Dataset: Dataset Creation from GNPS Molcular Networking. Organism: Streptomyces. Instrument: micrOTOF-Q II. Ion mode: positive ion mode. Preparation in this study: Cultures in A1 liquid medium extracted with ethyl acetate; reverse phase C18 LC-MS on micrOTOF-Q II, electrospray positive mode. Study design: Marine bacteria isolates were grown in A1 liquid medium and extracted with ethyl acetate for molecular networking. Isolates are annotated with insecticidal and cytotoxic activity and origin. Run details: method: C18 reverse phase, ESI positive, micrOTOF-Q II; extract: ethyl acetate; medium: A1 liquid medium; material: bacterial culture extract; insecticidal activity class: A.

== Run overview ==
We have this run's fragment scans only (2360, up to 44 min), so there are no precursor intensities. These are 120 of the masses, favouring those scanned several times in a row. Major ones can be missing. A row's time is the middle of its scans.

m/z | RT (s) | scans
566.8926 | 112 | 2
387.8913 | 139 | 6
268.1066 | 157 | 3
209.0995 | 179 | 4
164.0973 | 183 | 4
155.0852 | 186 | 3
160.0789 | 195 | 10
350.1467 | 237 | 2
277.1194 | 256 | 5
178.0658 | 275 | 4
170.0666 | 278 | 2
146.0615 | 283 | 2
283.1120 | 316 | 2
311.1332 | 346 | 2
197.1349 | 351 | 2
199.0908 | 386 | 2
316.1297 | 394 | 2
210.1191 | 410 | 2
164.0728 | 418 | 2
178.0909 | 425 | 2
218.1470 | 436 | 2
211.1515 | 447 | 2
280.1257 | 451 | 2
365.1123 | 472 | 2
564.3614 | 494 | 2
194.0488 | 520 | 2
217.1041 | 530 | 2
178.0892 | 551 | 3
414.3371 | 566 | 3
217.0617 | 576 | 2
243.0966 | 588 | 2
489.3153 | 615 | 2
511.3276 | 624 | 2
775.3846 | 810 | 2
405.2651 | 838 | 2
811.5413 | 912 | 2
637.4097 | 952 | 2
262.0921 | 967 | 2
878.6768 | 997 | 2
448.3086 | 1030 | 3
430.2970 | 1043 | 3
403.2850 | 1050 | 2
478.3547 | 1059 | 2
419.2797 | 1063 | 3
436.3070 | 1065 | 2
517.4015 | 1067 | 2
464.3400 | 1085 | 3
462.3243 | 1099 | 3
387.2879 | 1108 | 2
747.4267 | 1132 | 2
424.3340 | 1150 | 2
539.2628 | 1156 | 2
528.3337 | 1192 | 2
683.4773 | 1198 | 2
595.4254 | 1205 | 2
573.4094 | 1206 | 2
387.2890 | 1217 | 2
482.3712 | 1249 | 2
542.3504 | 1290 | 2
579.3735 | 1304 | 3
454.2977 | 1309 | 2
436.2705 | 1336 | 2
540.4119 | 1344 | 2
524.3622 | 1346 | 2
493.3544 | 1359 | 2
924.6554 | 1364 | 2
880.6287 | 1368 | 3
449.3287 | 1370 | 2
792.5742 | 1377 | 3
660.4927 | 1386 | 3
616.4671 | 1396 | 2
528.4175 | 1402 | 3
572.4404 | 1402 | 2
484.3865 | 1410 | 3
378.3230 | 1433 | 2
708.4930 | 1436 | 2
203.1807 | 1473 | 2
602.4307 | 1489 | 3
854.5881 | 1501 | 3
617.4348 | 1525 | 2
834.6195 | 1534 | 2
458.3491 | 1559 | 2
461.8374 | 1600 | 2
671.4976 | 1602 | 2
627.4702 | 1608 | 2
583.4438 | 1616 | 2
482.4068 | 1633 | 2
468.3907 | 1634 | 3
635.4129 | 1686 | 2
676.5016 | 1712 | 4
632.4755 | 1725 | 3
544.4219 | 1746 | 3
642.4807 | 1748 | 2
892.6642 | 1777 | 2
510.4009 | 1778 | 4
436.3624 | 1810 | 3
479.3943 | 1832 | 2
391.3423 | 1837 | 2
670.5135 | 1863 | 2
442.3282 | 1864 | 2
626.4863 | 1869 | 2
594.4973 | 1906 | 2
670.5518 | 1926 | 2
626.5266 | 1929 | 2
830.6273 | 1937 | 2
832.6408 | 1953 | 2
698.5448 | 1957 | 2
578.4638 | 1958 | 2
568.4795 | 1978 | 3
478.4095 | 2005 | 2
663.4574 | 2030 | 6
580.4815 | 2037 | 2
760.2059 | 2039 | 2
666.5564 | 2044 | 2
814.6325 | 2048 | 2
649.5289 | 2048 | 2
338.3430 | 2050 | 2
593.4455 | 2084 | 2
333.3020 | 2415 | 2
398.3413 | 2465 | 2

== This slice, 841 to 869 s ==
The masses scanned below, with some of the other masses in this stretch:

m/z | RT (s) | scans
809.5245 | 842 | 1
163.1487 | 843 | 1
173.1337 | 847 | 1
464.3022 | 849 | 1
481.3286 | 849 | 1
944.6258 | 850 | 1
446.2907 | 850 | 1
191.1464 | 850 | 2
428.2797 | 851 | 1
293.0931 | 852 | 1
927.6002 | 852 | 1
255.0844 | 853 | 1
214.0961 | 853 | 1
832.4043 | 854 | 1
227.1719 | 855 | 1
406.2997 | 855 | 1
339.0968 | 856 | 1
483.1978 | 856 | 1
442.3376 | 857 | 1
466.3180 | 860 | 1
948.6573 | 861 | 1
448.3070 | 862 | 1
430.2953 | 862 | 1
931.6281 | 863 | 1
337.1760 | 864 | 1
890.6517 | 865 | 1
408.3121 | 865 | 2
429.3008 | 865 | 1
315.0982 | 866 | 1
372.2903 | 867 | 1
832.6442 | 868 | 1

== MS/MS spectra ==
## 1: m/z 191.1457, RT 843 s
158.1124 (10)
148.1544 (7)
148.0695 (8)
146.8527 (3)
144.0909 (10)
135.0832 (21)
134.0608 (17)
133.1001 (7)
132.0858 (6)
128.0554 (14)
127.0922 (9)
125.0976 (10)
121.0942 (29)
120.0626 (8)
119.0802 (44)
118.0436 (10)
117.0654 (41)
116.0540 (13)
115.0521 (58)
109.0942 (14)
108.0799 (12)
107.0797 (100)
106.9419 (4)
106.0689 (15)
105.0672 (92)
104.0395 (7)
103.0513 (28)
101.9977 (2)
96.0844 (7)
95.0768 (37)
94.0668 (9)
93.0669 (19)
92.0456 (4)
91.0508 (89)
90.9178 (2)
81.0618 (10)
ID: No confident formula. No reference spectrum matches.

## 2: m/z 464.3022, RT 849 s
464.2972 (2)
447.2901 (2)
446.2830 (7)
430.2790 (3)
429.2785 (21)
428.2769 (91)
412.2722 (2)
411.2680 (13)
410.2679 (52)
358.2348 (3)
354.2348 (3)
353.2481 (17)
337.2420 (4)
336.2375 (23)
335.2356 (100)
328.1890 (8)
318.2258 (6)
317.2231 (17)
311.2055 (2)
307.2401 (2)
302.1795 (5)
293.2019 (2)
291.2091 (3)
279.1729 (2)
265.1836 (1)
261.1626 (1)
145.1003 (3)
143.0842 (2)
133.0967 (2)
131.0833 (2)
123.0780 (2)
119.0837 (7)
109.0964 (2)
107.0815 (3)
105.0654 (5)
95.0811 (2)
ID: Ion formula C26H42NO6+; adduct and structure open. Estimated probability 1.00. Likely class: Steroids and steroid derivatives.
Annotated peaks:
464.2972 precursor
446.2830 C26H40NO5+ loss of H2O
428.2769 C26H38NO4+ loss of 2 H2O
411.2680 C23H39O6+ loss of C3H3N
410.2679 C26H36NO3+ loss of 3 H2O
353.2481 C24H33O2+
335.2356 C24H31O+
317.2231 C24H29+
119.0837 C9H11+

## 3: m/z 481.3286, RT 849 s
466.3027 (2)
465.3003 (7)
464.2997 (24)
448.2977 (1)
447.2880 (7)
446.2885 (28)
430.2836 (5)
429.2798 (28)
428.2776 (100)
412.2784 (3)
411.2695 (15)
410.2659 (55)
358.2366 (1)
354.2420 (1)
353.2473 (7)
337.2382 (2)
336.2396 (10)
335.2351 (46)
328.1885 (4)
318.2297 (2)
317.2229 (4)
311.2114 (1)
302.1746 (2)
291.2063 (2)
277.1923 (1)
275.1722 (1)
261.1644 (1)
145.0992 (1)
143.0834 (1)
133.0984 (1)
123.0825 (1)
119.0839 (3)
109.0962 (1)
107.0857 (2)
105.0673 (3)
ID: Ion C26H45N2O6+, likely [M+NH4]+ of C26H41NO6; structure open. Estimated probability 0.98.
Annotated peaks:
464.2997 C26H42NO6+ loss of NH3
447.2880 C25H39N2O5+
446.2885 C26H40NO5+ loss of H2O + NH3
428.2776 C26H38NO4+ loss of 2 H2O + NH3
410.2659 C26H36NO3+
353.2473 C24H33O2+
Possible structures for C26H41NO6 [M+NH4]+ (probability):
7-oxo-glycodeoxycholate, CC(CCC(=O)NCC(=O)O)C1CCC2C3C(=O)CC4CC(O)CCC4(C)C3CC(O)C12C (0.24)
not listed (0.76)

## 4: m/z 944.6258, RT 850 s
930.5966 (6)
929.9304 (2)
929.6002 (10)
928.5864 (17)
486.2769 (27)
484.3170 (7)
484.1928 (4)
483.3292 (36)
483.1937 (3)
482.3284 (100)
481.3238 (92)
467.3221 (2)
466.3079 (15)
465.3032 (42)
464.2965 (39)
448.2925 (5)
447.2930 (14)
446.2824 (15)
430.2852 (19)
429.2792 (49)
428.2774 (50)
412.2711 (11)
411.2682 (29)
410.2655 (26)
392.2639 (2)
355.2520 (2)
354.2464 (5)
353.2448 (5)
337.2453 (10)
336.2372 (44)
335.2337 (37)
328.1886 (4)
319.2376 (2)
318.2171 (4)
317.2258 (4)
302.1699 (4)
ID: Comes out with scan 3, and together they fit one molecule, C26H41NO6, as [M+NH4]+ there and [2M+NH4]+ here. So this ion is probably C52H86N3O12+.
Annotated peaks:
930.5966 C51H84N3O12+ loss of CH2
928.5864 C51H82N3O12+ loss of CH4
465.3032 C23H45O9+
447.2930 C23H43O8+
354.2464 C16H36NO7+
337.2453 C19H33N2O3+
336.2372 C16H34NO6+
317.2258 C24H29+

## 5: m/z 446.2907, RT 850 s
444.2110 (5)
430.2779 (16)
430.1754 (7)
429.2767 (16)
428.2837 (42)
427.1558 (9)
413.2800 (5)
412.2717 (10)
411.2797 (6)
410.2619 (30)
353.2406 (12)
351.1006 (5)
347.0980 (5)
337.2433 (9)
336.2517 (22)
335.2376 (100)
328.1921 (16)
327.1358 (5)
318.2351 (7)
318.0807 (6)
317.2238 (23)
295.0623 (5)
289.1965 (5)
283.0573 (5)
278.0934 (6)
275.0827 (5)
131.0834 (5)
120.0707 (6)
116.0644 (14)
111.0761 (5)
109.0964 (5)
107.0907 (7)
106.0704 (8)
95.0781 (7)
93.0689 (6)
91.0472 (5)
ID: Comes out with scan 3, and the two masses fit one molecule, C26H41NO6, as [M+NH4]+ there and [M+H-H2O]+ here. So this ion is probably C26H40NO5+.
Annotated peaks:
336.2517 C20H34NO3+
335.2376 C24H31O+
328.1921 C20H26NO3+
317.2238 C24H29+
289.1965 C15H29O5+
131.0834 C10H11+
93.0689 C7H9+
Possible structures (probability):
7-oxo-glycodeoxycholate, CC(CCC(=O)NCC(=O)O)C1CCC2C3C(=O)CC4CC(O)CCC4(C)C3CC(O)C12C as [M+H-H2O]+ (0.10)
CC(CCC(=O)NCC(=O)O)C1CCC2C3C(O)CC4=CC(=O)CCC4(C)C3CCC12C as [M+H]+ (0.03)
not listed (0.87)

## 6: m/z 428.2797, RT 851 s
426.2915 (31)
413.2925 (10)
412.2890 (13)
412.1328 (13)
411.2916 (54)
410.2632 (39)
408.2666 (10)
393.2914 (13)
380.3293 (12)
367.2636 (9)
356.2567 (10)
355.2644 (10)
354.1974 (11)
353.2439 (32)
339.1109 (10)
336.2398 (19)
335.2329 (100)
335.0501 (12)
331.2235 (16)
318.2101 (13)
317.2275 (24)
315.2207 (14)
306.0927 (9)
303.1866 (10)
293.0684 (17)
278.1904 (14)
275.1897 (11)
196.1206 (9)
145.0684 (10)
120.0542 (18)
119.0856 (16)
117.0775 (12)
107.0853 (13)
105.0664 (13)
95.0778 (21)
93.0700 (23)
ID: Comes out with scan 3, and the two masses fit one molecule, C26H41NO6, as [M+NH4]+ there and [M+H-2H2O]+ here. That would make the ion C26H38NO4+.
Annotated peaks:
410.2632 C26H36NO3+ loss of H2O
367.2636 C25H35O2+ loss of CH3NO2
356.2567 C23H34NO2+ loss of C3H4O2
355.2644 C24H35O2+ loss of C2H3NO2
353.2439 C24H33O2+ loss of C2H5NO2
335.2329 C24H31O+ loss of C2H7NO3
331.2235 C21H31O3+ loss of C5H7NO
317.2275 C24H29+
278.1904 C20H24N+
119.0856 C9H11+
107.0853 C8H11+
93.0700 C7H9+

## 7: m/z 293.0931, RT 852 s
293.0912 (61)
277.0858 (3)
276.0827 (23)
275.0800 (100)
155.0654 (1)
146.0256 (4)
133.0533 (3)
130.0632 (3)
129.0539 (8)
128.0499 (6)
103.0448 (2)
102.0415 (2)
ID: Ion C17H13N2O3+, likely [M+H]+ of C17H12N2O3; structure open. Estimated probability 0.73.
Annotated peaks:
293.0912 precursor
275.0800 C17H11N2O2+ loss of H2O
128.0499 C9H6N+

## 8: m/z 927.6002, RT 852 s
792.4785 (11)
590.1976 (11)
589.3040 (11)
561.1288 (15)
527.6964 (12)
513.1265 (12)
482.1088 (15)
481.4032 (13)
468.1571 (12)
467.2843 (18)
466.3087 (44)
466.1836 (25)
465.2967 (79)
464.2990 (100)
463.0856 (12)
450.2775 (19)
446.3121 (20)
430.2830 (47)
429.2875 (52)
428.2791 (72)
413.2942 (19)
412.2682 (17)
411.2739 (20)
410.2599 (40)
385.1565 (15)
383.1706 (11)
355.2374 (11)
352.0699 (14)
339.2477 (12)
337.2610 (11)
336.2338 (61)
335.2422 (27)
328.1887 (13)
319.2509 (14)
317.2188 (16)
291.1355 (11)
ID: Elutes with scan 3, and the two masses fit one molecule, C26H41NO6, as [M+NH4]+ there and [2M+H]+ here. The ion is then C52H83N2O12+.
Annotated peaks:
482.1088 C24H20NO10+
468.1571 C32H22NO3+
466.1836 C26H28NO7+
464.2990 C26H42NO6+
450.2775 C32H36NO+
413.2942 C29H37N2+
412.2682 C22H38NO6+
337.2610 C23H33N2+
335.2422 C17H35O6+
328.1887 C20H26NO3+
317.2188 C19H29N2O2+

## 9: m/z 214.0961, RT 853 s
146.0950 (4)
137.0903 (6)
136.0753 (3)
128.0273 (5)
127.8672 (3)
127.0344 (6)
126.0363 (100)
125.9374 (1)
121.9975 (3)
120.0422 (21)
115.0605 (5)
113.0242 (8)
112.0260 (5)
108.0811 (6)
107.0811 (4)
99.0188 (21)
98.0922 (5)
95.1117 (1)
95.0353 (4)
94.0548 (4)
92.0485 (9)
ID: By mass alone: 108.0811 C7H10N+. No confident formula. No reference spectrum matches.

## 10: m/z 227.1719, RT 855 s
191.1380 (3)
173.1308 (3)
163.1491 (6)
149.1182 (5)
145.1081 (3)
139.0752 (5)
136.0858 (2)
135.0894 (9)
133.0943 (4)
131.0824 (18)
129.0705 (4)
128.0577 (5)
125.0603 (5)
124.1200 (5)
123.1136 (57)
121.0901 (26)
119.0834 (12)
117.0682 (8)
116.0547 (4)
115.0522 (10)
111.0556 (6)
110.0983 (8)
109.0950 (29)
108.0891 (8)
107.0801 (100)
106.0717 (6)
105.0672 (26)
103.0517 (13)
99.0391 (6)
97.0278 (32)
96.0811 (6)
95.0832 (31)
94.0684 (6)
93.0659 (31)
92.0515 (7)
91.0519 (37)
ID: No confident formula. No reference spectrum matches.

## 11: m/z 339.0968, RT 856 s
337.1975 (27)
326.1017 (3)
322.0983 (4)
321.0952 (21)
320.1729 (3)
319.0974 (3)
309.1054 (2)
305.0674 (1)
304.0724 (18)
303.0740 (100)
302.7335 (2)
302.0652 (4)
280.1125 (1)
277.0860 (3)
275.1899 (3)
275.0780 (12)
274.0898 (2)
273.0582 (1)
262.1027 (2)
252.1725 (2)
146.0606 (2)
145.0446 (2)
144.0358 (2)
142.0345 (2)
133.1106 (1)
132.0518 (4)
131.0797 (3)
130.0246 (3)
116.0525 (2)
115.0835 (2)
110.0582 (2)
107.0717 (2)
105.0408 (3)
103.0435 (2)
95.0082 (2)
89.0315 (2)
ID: Neutral losses: 2 H2O to 303.0740, CH2O2 + H2O to 275.0780. No confident formula. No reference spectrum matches.

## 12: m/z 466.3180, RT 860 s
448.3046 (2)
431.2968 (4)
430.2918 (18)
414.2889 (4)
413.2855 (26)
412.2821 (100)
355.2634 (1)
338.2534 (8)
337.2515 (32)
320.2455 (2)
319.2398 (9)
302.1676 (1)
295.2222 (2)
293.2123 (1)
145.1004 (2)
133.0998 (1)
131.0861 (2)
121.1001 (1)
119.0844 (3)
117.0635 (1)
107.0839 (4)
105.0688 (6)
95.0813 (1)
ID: C26H43NO6, [M+H]+: glycocholic acid or an isomer (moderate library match). CC(CCC(=O)NCC(=O)O)C1CCC2C3C(O)CC4CC(O)CCC4(C)C3CC(O)C12C.
Annotated peaks:
448.3046 C26H42NO5+ loss of H2O
430.2918 C26H40NO4+ loss of 2 H2O
412.2821 C26H38NO3+ loss of 3 H2O
337.2515 C24H33O+
319.2398 C24H31+

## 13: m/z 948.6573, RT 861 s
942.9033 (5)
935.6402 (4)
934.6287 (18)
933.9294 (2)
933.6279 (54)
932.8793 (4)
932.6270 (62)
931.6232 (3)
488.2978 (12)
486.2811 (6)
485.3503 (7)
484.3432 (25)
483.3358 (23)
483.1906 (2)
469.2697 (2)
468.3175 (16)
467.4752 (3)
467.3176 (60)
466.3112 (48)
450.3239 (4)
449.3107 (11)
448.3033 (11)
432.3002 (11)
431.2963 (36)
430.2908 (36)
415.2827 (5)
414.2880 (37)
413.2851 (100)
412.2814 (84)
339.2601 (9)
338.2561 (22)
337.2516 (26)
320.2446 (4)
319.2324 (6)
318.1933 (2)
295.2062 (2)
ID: Appears at about the same time as scan 12, and the two masses fit one molecule, C26H43NO6, as [M+H]+ there and [2M+NH4]+ here. [2M+NH4]+ of C26H43NO6; best candidate, uncertain: glycocholic acid, CC(CCC(=O)NCC(=O)O)C1CCC2C3C(O)CC4CC(O)CCC4(C)C3CC(O)C12C. This ion alone may not settle the call. Estimated probability 0.53.
Annotated peaks:
338.2561 C22H32N3+
337.2516 C24H33O+

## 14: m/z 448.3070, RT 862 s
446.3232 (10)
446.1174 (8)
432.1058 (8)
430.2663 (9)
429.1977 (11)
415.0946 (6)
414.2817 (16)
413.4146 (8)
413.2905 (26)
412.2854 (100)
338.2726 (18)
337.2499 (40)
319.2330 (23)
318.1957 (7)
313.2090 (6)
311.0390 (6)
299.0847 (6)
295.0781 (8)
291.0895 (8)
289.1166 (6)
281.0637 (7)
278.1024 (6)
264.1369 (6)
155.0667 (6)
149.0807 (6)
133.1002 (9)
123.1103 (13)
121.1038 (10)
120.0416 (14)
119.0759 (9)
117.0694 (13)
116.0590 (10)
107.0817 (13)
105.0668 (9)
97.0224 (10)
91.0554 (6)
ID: Elutes with scan 12, and the two masses fit one molecule, C26H43NO6, as [M+H]+ there and [M+H-H2O]+ here. That would make the ion C26H42NO5+.
Annotated peaks:
412.2854 C26H38NO3+ loss of 2 H2O
337.2499 C24H33O+
278.1024 C14H16NO5+
149.0807 C6H13O4+
133.1002 C10H13+
117.0694 C9H9+
91.0554 C7H7+

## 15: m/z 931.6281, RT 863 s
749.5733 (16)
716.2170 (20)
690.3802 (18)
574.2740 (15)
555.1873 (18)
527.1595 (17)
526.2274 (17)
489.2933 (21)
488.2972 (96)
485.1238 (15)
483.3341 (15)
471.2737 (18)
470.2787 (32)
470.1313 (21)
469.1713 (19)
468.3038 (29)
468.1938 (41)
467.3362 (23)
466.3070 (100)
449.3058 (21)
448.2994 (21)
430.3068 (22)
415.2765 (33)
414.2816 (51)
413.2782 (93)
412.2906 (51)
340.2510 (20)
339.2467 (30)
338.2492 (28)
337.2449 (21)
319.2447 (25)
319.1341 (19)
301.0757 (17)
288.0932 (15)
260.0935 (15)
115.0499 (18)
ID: Elutes with scan 12, and the two masses fit one molecule, C26H43NO6, as [M+H]+ there and [2M+H]+ here. That would make the ion C52H87N2O12+.
Annotated peaks:
690.3802 C37H56NO11+
526.2274 C25H36NO11+
470.2787 C35H36N+
468.1938 C33H26NO2+
466.3070 C33H40NO+
430.3068 C30H40NO+
412.2906 C19H42NO8+
339.2467 C15H35N2O6+
337.2449 C19H33N2O3+
319.2447 C17H35O5+
288.0932 C8H18NO10+
115.0499 C4H7N2O2+

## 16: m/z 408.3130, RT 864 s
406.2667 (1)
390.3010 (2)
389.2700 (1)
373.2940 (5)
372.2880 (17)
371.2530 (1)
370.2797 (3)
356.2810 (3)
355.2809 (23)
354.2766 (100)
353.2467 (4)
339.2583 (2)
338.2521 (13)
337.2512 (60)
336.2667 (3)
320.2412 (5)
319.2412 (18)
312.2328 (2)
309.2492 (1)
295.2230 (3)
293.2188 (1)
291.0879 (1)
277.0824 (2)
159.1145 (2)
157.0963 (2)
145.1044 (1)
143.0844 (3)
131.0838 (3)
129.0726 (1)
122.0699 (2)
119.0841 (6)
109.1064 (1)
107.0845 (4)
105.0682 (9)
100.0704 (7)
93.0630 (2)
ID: Ion C24H42NO4+, likely [M+H]+ of C24H41NO4; structure open. Estimated probability 0.98.
Annotated peaks:
372.2880 C24H38NO2+ loss of 2 H2O
354.2766 C24H36NO+ loss of 3 H2O
337.2512 C24H33O+
319.2412 C24H31+
119.0841 C9H11+
105.0682 C8H9+
Possible structures for C24H41NO4 [M+H]+ (probability):
CC(CCC(N)=O)C1CCC2C3C(O)CC4CC(O)CCC4(C)C3CC(O)C12C (0.20)
CC(CCC(N)=O)C1CCC2C3C(O)C(O)C4CC(O)CCC4(C)C3CCC12C (in silico) (0.03)
not listed (0.77)

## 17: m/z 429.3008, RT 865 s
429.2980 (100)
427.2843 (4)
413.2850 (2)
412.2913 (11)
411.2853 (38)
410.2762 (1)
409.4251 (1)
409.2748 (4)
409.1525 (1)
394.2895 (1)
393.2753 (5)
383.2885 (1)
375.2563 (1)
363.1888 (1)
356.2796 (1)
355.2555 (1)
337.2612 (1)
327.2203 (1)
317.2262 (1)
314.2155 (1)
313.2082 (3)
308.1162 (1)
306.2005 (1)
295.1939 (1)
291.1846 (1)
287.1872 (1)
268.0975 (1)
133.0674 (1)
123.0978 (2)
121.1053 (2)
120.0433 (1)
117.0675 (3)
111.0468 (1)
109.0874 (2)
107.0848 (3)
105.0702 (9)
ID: Ion formula probably C27H41O4+. Estimated probability 0.65.
Annotated peaks:
429.2980 precursor
411.2853 C27H39O3+ loss of H2O
393.2753 C27H37O2+ loss of 2 H2O
117.0675 C9H9+
107.0848 C8H11+
105.0702 C8H9+

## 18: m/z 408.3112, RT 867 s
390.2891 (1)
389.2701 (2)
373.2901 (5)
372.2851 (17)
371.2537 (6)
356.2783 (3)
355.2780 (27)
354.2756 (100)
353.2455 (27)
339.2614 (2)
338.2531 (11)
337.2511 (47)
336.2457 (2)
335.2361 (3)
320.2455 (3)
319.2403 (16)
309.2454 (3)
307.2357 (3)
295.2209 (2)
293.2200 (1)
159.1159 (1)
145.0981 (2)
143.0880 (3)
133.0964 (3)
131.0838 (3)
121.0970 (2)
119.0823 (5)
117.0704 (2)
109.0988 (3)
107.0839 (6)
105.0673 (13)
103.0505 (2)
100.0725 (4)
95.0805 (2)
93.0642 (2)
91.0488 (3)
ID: Ion C24H42NO4+, likely [M+H]+ of C24H41NO4; structure open. Estimated probability 0.98. Likely class: Steroids and steroid derivatives.
Annotated peaks:
372.2851 C24H38NO2+ loss of 2 H2O
354.2756 C24H36NO+ loss of 3 H2O
337.2511 C24H33O+
319.2403 C24H31+
107.0839 C8H11+
Possible structures for C24H41NO4 [M+H]+ (probability):
CC(CCC(N)=O)C1CCC2C3C(O)CC4CC(O)CCC4(C)C3CC(O)C12C (0.20)
CC(CCC(N)=O)C1CCC2C3C(O)C(O)C4CC(O)CCC4(C)C3CCC12C (in silico) (0.03)
not listed (0.77)

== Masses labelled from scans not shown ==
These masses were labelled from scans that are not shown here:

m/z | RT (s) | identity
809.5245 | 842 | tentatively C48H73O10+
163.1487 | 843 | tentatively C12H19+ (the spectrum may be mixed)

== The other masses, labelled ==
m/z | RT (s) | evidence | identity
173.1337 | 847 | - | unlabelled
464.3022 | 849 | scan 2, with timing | probably [M+H]+ of the molecule that gives 481.3286 (C26H41NO6)
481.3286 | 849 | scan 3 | probably C26H41NO6 [M+NH4]+
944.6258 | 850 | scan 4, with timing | probably [2M+NH4]+ of the molecule that gives 481.3286 (C26H41NO6)
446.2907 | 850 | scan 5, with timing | probably [M+H-H2O]+ of the molecule that gives 481.3286 (C26H41NO6)
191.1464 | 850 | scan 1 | unlabelled
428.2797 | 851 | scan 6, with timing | probably [M+H-2H2O]+ of the molecule that gives 481.3286 (C26H41NO6)
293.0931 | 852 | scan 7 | probably C17H12N2O3 [M+H]+
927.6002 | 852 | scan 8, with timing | probably [2M+H]+ of the molecule that gives 481.3286 (C26H41NO6)
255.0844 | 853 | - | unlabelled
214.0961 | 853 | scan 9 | unlabelled
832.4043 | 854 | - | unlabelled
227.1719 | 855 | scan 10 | unlabelled
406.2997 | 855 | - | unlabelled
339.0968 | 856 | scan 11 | unlabelled
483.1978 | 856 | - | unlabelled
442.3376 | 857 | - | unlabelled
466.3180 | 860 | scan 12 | tentatively glycocholic acid or an isomer, C26H43NO6 [M+H]+
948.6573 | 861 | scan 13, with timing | probably [2M+NH4]+ of the molecule that gives 466.3180 (tentatively glycocholic acid or an isomer)
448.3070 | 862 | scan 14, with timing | probably [M+H-H2O]+ of the molecule that gives 466.3180 (tentatively glycocholic acid or an isomer)
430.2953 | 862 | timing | probably [M+H-2H2O]+ of the molecule that gives 466.3180 (tentatively glycocholic acid or an isomer)
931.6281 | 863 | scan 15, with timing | probably [2M+H]+ of the molecule that gives 466.3180 (tentatively glycocholic acid or an isomer)
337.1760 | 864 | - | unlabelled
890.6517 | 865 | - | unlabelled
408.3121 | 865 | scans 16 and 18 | probably C24H41NO4 [M+H]+
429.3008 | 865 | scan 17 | tentatively C27H41O4+
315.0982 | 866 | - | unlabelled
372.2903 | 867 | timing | probably [M+H-2H2O]+ of the molecule that gives 408.3121 (C24H41NO4)
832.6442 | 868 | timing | probably [2M+NH4]+ of the molecule that gives 408.3121 (C24H41NO4)

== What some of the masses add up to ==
- At 849 s, 6 masses probably come from one molecule, C26H41NO6: 481.3286 [M+NH4]+, 464.3022 [M+H]+, 446.2907 [M+H-H2O]+, 428.2797 [M+H-2H2O]+, 927.6002 [2M+H]+ and 944.6258 [2M+NH4]+.
- At 860 s, 5 masses probably come from one molecule, tentatively glycocholic acid or an isomer (C26H43NO6): 466.3180 [M+H]+, 448.3070 [M+H-H2O]+, 430.2953 [M+H-2H2O]+, 931.6281 [2M+H]+ and 948.6573 [2M+NH4]+.
- At 865 s, 3 masses probably come from one molecule, C24H41NO4: 408.3121 [M+H]+, 372.2903 [M+H-2H2O]+ and 832.6442 [2M+NH4]+.